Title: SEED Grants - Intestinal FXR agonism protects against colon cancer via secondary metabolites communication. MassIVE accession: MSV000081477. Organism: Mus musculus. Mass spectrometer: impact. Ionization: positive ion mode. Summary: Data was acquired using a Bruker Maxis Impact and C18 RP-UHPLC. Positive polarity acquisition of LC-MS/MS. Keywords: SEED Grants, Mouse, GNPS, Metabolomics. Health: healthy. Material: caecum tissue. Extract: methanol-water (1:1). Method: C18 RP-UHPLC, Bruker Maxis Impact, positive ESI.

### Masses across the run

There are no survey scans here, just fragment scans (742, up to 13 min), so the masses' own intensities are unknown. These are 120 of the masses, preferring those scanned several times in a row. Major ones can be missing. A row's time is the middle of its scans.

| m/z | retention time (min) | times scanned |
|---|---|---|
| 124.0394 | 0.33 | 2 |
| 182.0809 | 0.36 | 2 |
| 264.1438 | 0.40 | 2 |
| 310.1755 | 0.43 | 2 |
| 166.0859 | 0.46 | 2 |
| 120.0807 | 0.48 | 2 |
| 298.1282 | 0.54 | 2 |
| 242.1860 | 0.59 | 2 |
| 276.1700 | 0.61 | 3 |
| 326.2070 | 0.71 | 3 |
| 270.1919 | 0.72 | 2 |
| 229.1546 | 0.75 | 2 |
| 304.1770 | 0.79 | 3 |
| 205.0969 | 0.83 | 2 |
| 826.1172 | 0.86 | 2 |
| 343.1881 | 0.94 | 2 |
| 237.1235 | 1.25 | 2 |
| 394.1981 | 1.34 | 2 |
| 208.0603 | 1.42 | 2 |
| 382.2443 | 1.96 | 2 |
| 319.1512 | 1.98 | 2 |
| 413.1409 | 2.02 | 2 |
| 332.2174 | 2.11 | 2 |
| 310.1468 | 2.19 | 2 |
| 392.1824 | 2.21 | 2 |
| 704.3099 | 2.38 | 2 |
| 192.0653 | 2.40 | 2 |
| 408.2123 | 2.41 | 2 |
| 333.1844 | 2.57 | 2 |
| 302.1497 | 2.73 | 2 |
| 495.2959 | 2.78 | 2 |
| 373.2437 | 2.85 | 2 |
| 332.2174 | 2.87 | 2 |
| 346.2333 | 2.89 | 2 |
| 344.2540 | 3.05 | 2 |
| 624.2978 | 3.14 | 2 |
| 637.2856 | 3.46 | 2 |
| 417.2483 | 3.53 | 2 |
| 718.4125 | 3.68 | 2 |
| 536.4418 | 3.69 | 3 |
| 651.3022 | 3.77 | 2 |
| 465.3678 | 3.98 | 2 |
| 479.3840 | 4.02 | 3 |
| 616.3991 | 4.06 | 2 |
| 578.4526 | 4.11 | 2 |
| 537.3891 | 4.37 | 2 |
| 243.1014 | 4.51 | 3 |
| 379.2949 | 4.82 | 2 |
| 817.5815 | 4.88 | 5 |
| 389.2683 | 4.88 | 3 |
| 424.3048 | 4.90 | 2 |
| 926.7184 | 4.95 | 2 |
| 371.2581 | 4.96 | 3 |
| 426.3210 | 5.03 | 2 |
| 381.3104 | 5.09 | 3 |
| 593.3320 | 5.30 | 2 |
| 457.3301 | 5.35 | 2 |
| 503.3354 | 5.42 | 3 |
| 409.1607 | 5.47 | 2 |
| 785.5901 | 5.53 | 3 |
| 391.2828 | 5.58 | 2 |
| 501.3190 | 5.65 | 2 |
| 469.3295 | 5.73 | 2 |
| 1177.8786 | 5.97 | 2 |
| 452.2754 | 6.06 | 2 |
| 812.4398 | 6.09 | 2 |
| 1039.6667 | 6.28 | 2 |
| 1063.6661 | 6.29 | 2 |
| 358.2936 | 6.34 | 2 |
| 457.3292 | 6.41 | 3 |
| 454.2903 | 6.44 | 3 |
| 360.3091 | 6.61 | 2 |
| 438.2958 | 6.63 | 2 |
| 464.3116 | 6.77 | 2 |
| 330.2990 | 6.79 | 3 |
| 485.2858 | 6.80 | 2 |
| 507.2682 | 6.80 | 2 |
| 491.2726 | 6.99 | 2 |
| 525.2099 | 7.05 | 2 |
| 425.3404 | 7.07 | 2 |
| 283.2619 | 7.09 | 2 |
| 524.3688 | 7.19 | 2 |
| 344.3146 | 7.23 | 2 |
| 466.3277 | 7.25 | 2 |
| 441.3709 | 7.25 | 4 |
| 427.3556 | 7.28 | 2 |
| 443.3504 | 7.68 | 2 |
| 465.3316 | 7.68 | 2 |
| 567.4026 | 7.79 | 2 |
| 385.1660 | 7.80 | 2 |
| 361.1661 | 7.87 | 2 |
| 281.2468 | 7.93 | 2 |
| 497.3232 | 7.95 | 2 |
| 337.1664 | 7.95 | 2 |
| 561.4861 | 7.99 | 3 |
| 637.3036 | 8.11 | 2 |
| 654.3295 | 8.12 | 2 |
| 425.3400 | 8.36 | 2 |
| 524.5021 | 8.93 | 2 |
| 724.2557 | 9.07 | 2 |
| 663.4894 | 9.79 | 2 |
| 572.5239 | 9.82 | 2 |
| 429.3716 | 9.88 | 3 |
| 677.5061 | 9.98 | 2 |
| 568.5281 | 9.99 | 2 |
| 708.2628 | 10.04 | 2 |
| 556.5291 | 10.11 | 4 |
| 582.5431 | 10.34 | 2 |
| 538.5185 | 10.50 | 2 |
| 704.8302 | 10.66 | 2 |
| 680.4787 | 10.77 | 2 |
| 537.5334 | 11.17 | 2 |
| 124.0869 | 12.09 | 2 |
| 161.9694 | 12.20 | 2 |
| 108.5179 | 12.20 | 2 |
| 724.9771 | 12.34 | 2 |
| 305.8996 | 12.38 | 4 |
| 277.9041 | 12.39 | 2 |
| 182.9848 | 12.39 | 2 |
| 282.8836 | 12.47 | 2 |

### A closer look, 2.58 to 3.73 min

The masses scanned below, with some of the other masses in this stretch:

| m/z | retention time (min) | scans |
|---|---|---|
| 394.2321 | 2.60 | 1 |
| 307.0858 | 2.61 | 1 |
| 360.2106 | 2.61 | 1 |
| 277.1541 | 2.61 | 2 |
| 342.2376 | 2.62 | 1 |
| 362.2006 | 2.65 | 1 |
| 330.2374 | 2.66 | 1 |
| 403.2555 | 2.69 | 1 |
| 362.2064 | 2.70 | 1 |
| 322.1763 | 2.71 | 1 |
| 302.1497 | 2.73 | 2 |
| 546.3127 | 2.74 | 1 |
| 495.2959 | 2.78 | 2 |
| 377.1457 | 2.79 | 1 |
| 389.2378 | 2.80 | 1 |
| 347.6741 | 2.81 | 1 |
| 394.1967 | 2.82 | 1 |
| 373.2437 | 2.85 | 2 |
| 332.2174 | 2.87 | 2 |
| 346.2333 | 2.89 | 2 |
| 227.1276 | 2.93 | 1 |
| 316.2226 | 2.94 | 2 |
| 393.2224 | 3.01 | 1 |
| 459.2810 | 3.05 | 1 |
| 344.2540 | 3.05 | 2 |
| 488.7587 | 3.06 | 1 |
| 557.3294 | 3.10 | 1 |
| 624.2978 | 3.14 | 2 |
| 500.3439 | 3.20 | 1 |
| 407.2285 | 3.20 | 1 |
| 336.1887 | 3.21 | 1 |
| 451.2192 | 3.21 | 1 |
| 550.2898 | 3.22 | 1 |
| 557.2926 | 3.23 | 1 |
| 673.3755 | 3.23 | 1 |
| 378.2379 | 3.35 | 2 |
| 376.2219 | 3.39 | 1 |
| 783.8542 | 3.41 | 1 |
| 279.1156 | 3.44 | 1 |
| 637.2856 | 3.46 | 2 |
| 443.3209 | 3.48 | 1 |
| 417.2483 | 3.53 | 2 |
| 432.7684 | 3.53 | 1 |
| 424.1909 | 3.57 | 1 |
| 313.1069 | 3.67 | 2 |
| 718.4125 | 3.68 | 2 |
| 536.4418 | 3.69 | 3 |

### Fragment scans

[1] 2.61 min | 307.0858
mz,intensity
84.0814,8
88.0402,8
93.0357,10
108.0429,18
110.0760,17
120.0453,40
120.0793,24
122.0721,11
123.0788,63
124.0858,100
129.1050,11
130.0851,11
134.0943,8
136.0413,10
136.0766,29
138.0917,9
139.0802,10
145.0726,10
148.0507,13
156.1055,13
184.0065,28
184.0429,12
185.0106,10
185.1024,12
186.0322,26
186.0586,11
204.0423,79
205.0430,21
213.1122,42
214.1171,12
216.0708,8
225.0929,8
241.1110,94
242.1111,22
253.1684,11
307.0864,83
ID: Likely formula C13H14N4O3S ([M+H]+, ion C13H15N4O3S+). Class: Benzene and substituted derivatives.
Candidates for C13H14N4O3S [M+H]+, with the chance of each:
- Cc1cc(C)nc(NS(=O)(=O)c2ccc(NC=O)cc2)n1, p=0.45
- formylsulfamethin, Cc1cc(NS(=O)(=O)c2ccc(NC=O)cc2)nc(C)n1, p=0.10
- not listed, p=0.45
Annotated peaks:
- m/z 307.0864 precursor
- m/z 213.1122 C12H13N4+
- m/z 204.0423 C6H10N3O3S+
- m/z 186.0586 C8H12NO2S+
- m/z 186.0322 C6H8N3O2S+
- m/z 184.0429 C8H10NO2S+
- m/z 184.0065 C7H6NO3S+
- m/z 148.0507 C7H6N3O+
- m/z 145.0726 C4H9N4O2+
- m/z 138.0917 C8H12NO+
- m/z 136.0766 C8H10NO+
- m/z 124.0858 C6H10N3+
- m/z 120.0793 C8H10N+
- m/z 120.0453 C7H6NO+
- m/z 93.0357 C3H9OS+
- m/z 88.0402 C3H6NO2+
- m/z 84.0814 C5H10N+

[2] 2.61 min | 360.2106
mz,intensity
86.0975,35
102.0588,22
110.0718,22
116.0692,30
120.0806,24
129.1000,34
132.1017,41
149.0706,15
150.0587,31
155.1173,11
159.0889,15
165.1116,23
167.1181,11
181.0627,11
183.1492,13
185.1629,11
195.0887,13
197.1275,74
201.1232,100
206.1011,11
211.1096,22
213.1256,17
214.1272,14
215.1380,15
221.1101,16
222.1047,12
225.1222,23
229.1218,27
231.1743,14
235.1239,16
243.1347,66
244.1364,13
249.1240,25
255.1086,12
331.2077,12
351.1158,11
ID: Small ions: 120.0806 C8H10N+, 116.0692 C5H10NO2+, 86.0975 C5H12N+. Often a marker: 120.0806 (phenylalanine immonium), 86.0975 (leucine or isoleucine immonium); isomers are possible. Formula candidates: C16H30N3O6+, score 0.10. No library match.

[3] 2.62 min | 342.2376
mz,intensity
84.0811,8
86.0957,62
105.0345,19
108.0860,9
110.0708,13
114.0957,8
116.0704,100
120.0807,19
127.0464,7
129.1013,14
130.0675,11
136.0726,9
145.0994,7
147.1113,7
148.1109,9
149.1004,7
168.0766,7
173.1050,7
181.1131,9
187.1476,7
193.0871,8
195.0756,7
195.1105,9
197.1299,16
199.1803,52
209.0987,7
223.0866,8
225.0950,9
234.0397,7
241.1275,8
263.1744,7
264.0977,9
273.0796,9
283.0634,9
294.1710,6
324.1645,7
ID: Ion formula probably C17H32N3O4+.
Candidates for C17H31N3O4 [M+H]+, with the chance of each:
- Ile-Leu-Pro, CCC(C)C(N)C(=O)NC(CC(C)C)C(=O)N1CCCC1C(=O)O, p=0.19
- Ile-Ile-Pro, CCC(C)C(N)C(=O)NC(C(=O)N1CCCC1C(=O)O)C(C)CC, p=0.13
- Leu-Leu-Pro, CC(C)CC(N)C(=O)NC(CC(C)C)C(=O)N1CCCC1C(=O)O, p=0.13
- Leu-Ile-Pro, CCC(C)C(NC(=O)C(N)CC(C)C)C(=O)N1CCCC1C(=O)O, p=0.09
- not listed, p=0.46
Annotated peaks:
- m/z 263.1744 C15H23N2O2+
- m/z 199.1803 C11H23N2O+
- m/z 187.1476 C14H19+
- m/z 168.0766 C7H10N3O2+
- m/z 148.1109 C10H14N+
- m/z 147.1113 C6H15N2O2+
- m/z 129.1013 C6H13N2O+
- m/z 120.0807 C8H10N+
- m/z 116.0704 C5H10NO2+
- m/z 110.0708 C5H8N3+
- m/z 105.0345 C7H5O+
- m/z 86.0957 C5H12N+
- m/z 84.0811 C5H10N+

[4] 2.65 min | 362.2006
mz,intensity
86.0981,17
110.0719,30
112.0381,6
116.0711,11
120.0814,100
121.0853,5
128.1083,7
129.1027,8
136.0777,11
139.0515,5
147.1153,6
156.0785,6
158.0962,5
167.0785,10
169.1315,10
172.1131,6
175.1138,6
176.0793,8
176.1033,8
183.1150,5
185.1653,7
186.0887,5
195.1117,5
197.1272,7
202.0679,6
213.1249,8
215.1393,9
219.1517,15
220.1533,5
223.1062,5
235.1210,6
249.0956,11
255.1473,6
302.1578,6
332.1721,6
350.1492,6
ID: Small ions: 129.1027 C6H13N2O+, 120.0814 C8H10N+, 116.0711 C5H10NO2+. Often a marker: 120.0814 (phenylalanine immonium); isomers are possible. No formula scored well. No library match.

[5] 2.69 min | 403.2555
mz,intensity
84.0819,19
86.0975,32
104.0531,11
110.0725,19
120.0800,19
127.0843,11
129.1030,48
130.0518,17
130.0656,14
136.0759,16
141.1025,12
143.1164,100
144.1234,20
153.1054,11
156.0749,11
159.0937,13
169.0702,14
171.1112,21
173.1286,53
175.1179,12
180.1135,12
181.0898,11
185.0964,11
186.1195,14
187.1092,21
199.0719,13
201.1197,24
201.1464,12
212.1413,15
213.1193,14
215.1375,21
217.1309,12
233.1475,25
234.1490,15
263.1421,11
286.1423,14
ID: Ion formula probably C18H35N4O6+. The call may need more than this one scan.
Annotated peaks:
- m/z 233.1475 C10H21N2O4+
- m/z 215.1375 C10H19N2O3+
- m/z 213.1193 C5H17N4O5+
- m/z 212.1413 C15H18N+
- m/z 199.0719 C8H11N2O4+
- m/z 185.0964 C13H13O+
- m/z 180.1135 C9H14N3O+
- m/z 175.1179 C6H15N4O2+
- m/z 173.1286 C8H17N2O2+
- m/z 171.1112 C8H15N2O2+
- m/z 169.0702 C5H13O6+
- m/z 143.1164 C7H15N2O+
- m/z 141.1025 C7H13N2O+
- m/z 136.0759 C8H10NO+
- m/z 130.0656 C9H8N+
- m/z 129.1030 C6H13N2O+
- m/z 120.0800 C8H10N+
- m/z 86.0975 C5H12N+
- m/z 84.0819 C5H10N+

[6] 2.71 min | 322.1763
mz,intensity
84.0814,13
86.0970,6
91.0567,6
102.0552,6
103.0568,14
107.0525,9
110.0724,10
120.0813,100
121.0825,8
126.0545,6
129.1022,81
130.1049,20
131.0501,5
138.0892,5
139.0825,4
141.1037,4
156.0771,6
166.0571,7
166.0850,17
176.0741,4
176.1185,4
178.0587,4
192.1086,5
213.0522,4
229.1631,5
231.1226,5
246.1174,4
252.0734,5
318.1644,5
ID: Likely formula C16H23N3O4 ([M+H]+, ion C16H24N3O4+). Class: Carboxylic acids and derivatives.
Annotated peaks:
- m/z 176.1185 C10H14N3+
- m/z 166.0850 C9H12NO2+
- m/z 156.0771 C6H10N3O2+
- m/z 131.0501 C9H7O+
- m/z 129.1022 C6H13N2O+
- m/z 126.0545 C6H8NO2+
- m/z 120.0813 C8H10N+
- m/z 102.0552 C4H8NO2+
- m/z 86.0970 C5H12N+
- m/z 84.0814 C5H10N+

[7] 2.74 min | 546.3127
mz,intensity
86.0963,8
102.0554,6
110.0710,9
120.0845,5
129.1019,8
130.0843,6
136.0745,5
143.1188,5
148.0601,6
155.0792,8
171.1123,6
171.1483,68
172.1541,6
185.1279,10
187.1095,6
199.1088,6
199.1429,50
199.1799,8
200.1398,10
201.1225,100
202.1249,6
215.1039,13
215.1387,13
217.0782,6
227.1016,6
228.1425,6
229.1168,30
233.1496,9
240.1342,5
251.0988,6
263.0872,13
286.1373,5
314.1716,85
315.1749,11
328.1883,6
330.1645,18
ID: Likely formula C24H43N5O9 ([M+H]+, ion C24H44N5O9+).
Candidates for C24H43N5O9 [M+H]+, with the chance of each:
- CCC(C)C(NC(=O)C(CC(=O)O)NC(=O)C(NC(=O)C(N)C(C)C)C(C)C)C(=O)NC(C(=O)O)C(C)O (in silico), p=0.08
- CC(C)CC(NC(=O)C(CC(=O)O)NC(=O)C(NC(=O)C(N)C(C)C)C(C)C)C(=O)NC(C(=O)O)C(C)O (in silico), p=0.06
- not listed, p=0.86
Annotated peaks:
- m/z 330.1645 C14H24N3O6+
- m/z 328.1883 C15H26N3O5+
- m/z 314.1716 C14H24N3O5+
- m/z 263.0872 C9H15N2O7+
- m/z 251.0988 C7H15N4O6+
- m/z 240.1342 C11H18N3O3+
- m/z 233.1496 C10H21N2O4+
- m/z 229.1168 C10H17N2O4+
- m/z 227.1016 C10H15N2O4+
- m/z 215.1387 C10H19N2O3+
- m/z 215.1039 C9H15N2O4+
- m/z 201.1225 C9H17N2O3+
- m/z 200.1398 C9H18N3O2+
- m/z 199.1799 C11H23N2O+
- m/z 199.1429 C10H19N2O2+
- m/z 199.1088 C9H15N2O3+
- m/z 185.1279 C9H17N2O2+
- m/z 171.1483 C9H19N2O+
- m/z 171.1123 C8H15N2O2+
- m/z 148.0601 C5H10NO4+
- m/z 143.1188 C7H15N2O+
- m/z 136.0745 C8H10NO+
- m/z 129.1019 C6H13N2O+
- m/z 110.0710 C5H8N3+
- m/z 102.0554 C4H8NO2+
- m/z 86.0963 C5H12N+

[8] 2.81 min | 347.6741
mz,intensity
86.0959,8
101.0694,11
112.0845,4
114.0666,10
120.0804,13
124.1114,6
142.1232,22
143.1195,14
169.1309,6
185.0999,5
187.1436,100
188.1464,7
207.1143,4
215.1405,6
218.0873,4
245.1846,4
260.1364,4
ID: Small ions: 142.1232 C8H16NO+, 120.0804 C8H10N+, 86.0959 C5H12N+. No formula scored well. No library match.

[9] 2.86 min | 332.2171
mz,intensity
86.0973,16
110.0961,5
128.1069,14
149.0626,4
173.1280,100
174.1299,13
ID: Likely formula C15H29N3O5 ([M+H]+, ion C15H30N3O5+). Class: Carboxylic acids and derivatives.
Annotated peaks:
- m/z 173.1280 C8H17N2O2+
- m/z 128.1069 C7H14NO+
- m/z 110.0961 C7H12N+
- m/z 86.0973 C5H12N+

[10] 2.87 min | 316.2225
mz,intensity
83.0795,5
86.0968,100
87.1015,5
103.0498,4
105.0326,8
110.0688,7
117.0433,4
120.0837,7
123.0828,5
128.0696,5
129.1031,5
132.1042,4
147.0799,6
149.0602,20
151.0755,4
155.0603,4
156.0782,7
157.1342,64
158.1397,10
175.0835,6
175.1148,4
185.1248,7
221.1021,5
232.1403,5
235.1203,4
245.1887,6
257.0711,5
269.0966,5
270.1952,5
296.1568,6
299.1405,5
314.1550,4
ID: Likely formula C15H29N3O4 ([M+H]+, ion C15H30N3O4+).
Annotated peaks:
- m/z 157.1342 C8H17N2O+
- m/z 155.0603 C10H7N2+
- m/z 151.0755 C9H11O2+
- m/z 149.0602 C9H9O2+
- m/z 147.0799 C10H11O+
- m/z 129.1031 C6H13N2O+
- m/z 128.0696 C6H10NO2+
- m/z 117.0433 C7H5N2+
- m/z 105.0326 C7H5O+
- m/z 103.0498 C3H7N2O2+
- m/z 86.0968 C5H12N+

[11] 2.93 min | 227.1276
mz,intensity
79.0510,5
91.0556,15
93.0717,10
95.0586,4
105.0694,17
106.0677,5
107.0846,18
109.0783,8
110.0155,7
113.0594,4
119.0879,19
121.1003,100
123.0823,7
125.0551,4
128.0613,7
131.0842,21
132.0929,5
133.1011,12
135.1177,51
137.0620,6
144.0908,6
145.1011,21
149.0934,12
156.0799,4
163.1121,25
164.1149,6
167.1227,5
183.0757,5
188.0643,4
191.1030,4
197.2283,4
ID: Likely formula C12H18O4 ([M+H]+, ion C12H19O4+).
Candidates for C12H18O4 [M+H]+, with the chance of each:
- 12-hydroxyjasmonic acid, O=C(O)CC1CCC(=O)C1CC=CCCO, p=0.16
- 5-[4-(5-oxooxolan-2-yl)butyl]oxolan-2-one, O=C1CCC(CCCCC2CCC(=O)O2)O1, p=0.10
- 3-(2-oxo-1-oxaspiro[4.5]decan-4-yl)propanoic acid, O=C(O)CCC1CC(=O)OC12CCCCC2, p=0.03
- not listed, p=0.71
Annotated peaks:
- m/z 163.1121 C11H15O+
- m/z 145.1011 C11H13+
- m/z 135.1177 C10H15+
- m/z 133.1011 C10H13+
- m/z 131.0842 C10H11+
- m/z 121.1003 C9H13+
- m/z 113.0594 C6H9O2+
- m/z 107.0846 C8H11+
- m/z 105.0694 C8H9+

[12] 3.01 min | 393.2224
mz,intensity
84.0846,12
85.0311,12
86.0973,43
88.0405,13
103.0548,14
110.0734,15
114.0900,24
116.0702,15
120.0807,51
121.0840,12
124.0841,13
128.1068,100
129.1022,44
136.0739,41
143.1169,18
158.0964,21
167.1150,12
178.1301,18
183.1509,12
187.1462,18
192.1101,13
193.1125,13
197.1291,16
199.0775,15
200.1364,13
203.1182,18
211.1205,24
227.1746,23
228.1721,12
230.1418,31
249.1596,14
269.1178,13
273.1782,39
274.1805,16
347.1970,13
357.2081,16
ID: Likely formula C17H32N2O8 ([M+H]+, ion C17H33N2O8+). This scan alone may not settle the call.
Annotated peaks:
- m/z 273.1782 C13H25N2O4+
- m/z 249.1596 C14H21N2O2+
- m/z 227.1746 C12H23N2O2+
- m/z 203.1182 C12H15N2O+
- m/z 197.1291 C10H17N2O2+
- m/z 187.1462 C14H19+
- m/z 158.0964 C11H12N+
- m/z 143.1169 C7H15N2O+
- m/z 129.1022 C6H13N2O+
- m/z 128.1068 C7H14NO+
- m/z 120.0807 C8H10N+
- m/z 116.0702 C5H10NO2+
- m/z 114.0900 C6H12NO+
- m/z 103.0548 C8H7+
- m/z 86.0973 C5H12N+

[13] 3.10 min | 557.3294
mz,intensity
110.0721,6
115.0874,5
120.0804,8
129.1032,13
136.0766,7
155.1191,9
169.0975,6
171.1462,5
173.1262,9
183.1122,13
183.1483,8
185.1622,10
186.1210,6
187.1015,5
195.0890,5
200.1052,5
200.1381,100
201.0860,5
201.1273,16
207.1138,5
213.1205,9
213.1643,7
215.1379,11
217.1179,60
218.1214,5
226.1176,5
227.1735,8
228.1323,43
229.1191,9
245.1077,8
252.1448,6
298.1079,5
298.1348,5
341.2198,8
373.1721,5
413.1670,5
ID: Small ions: 136.0766 C8H10NO+, 129.1032 C6H13N2O+, 120.0804 C8H10N+, 115.0874 C5H11N2O+. No formula scored well. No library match.

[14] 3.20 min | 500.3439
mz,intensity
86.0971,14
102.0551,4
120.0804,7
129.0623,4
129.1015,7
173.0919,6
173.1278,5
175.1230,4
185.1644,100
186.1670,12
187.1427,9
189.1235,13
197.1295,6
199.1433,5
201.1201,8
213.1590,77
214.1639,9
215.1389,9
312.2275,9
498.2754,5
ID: Small ions: 120.0804 C8H10N+, 86.0971 C5H12N+. No formula scored well. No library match.

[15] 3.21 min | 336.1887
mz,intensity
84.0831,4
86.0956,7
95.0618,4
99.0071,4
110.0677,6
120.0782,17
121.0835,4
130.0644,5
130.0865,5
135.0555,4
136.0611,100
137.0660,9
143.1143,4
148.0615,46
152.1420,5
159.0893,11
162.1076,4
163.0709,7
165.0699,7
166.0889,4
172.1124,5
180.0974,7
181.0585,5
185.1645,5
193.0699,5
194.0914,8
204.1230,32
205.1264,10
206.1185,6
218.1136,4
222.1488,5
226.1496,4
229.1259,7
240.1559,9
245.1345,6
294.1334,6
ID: Small ions: 86.0956 C5H12N+. No formula scored well. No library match.

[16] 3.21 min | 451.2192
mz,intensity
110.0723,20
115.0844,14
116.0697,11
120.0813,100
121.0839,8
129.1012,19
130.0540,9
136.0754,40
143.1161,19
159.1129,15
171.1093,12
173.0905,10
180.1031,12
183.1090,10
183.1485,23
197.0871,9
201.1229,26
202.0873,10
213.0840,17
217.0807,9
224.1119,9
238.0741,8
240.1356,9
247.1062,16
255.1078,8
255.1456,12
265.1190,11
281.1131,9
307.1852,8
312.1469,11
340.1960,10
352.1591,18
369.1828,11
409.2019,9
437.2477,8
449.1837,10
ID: Small ions: 120.0813 C8H10N+, 116.0697 C5H10NO2+. Often a marker: 120.0813 (phenylalanine immonium); isomers are possible. No formula scored well. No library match.

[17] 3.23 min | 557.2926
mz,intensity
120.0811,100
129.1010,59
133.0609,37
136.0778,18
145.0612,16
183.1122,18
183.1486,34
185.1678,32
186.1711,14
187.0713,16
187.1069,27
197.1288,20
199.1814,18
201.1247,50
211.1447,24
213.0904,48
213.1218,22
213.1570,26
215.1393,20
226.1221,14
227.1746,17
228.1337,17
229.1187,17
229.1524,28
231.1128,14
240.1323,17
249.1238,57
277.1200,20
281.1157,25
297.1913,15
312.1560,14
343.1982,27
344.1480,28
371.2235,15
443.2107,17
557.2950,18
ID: Small ions: 120.0811 C8H10N+. Often a marker: 120.0811 (phenylalanine immonium); isomers are possible. No formula scored well. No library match.

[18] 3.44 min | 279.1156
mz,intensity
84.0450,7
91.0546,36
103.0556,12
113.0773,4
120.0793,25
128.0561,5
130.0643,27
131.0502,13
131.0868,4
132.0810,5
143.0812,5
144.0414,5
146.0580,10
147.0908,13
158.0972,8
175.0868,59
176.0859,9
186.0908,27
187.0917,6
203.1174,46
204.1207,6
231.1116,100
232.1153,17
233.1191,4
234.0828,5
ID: Likely formula C14H18N2O2S ([M+H]+, ion C14H19N2O2S+). Class: Carboxylic acids and derivatives.
Candidates for C14H18N2O2S [M+H]+, with the chance of each:
- 3-benzyl-6-(2-methylsulfanylethyl)piperazine-2,5-dione, CSCCC1NC(=O)C(Cc2ccccc2)NC1=O (in silico), p=0.21
- not listed, p=0.79
Annotated peaks:
- m/z 231.1116 C13H15N2O2+
- m/z 203.1174 C12H15N2O+
- m/z 186.0908 C12H12NO+
- m/z 175.0868 C10H11N2O+
- m/z 158.0972 C11H12N+
- m/z 147.0908 C9H11N2+
- m/z 143.0812 C6H11N2O2+
- m/z 132.0810 C9H10N+
- m/z 131.0502 C9H7O+
- m/z 130.0643 C9H8N+
- m/z 120.0793 C8H10N+
- m/z 91.0546 C7H7+
- m/z 84.0450 C4H6NO+

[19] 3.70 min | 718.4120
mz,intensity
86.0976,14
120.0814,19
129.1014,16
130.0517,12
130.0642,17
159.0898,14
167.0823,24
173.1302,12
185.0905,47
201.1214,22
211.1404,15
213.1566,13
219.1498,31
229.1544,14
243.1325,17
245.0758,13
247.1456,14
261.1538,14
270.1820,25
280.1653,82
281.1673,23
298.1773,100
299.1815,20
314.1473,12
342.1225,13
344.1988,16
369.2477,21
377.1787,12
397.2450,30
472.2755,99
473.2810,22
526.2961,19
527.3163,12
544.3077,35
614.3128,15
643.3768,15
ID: Likely formula C35H55N7O9 ([M+H]+, ion C35H56N7O9+). Class: Polypeptides.
Candidates for C35H55N7O9 [M+H]+, with the chance of each:
- CC(C)CC(NC(=O)C(CO)NC(=O)C1CCCN1C(=O)C(Cc1ccccc1)NC(=O)C(N)C(C)C)C(=O)NC(C(=O)NCC(=O)O)C(C)C (in silico), p=0.14
- not listed, p=0.86
Annotated peaks:
- m/z 643.3768 C33H51N6O7+
- m/z 614.3128 C31H44N5O8+
- m/z 472.2755 C21H38N5O7+
- m/z 280.1653 C14H22N3O3+
- m/z 243.1325 C11H19N2O4+
- m/z 229.1544 C11H21N2O3+
- m/z 219.1498 C13H19N2O+
- m/z 211.1404 C6H19N4O4+
- m/z 167.0823 C8H11N2O2+
- m/z 130.0642 C9H8N+
- m/z 129.1014 C6H13N2O+
- m/z 120.0814 C8H10N+

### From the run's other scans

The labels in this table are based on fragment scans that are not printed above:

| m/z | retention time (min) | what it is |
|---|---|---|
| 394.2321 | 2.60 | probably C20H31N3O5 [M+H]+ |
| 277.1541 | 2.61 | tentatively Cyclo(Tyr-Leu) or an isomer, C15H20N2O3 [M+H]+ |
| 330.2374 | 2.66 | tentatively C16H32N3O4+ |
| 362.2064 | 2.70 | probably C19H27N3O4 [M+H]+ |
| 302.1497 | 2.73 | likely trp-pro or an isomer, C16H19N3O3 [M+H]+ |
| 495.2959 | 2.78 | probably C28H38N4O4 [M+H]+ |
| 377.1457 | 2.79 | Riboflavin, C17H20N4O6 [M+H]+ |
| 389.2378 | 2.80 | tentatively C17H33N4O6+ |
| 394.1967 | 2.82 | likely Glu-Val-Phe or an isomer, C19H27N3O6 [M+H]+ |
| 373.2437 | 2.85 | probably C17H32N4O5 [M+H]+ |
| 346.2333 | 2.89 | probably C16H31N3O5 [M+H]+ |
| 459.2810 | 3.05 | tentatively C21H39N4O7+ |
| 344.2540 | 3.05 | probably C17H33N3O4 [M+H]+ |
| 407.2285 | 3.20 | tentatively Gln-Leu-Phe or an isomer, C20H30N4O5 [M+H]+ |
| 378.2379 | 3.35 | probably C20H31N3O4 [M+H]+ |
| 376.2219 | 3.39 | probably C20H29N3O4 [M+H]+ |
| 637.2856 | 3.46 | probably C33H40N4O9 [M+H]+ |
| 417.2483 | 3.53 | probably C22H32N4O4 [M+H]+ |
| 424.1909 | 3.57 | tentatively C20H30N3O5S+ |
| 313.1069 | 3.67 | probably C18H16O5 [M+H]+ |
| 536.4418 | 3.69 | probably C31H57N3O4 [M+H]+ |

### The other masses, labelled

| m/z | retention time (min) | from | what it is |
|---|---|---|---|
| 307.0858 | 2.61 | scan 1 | probably C13H14N4O3S [M+H]+ |
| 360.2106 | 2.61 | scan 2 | unassigned |
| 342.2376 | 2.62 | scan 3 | tentatively C17H32N3O4+ |
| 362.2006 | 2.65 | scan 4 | unassigned |
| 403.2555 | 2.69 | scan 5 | tentatively C18H35N4O6+ |
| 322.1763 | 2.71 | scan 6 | probably C16H23N3O4 [M+H]+ |
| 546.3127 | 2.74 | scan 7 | probably C24H43N5O9 [M+H]+ |
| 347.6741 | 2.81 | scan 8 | unassigned |
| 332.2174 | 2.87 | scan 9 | probably C15H29N3O5 [M+H]+ |
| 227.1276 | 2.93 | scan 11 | probably C12H18O4 [M+H]+ |
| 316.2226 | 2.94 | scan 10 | probably C15H29N3O4 [M+H]+ |
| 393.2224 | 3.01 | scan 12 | probably C17H32N2O8 [M+H]+ |
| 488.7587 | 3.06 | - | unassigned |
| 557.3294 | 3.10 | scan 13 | unassigned |
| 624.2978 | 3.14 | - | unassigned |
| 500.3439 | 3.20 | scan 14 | unassigned |
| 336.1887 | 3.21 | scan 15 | unassigned |
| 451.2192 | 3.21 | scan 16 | unassigned |
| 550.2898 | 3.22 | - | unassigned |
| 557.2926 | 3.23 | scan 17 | unassigned |
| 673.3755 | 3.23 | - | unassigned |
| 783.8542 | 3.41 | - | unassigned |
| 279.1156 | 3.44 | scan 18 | probably C14H18N2O2S [M+H]+ |
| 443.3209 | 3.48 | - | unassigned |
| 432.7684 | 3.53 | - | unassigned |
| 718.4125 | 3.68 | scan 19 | probably C35H55N7O9 [M+H]+ |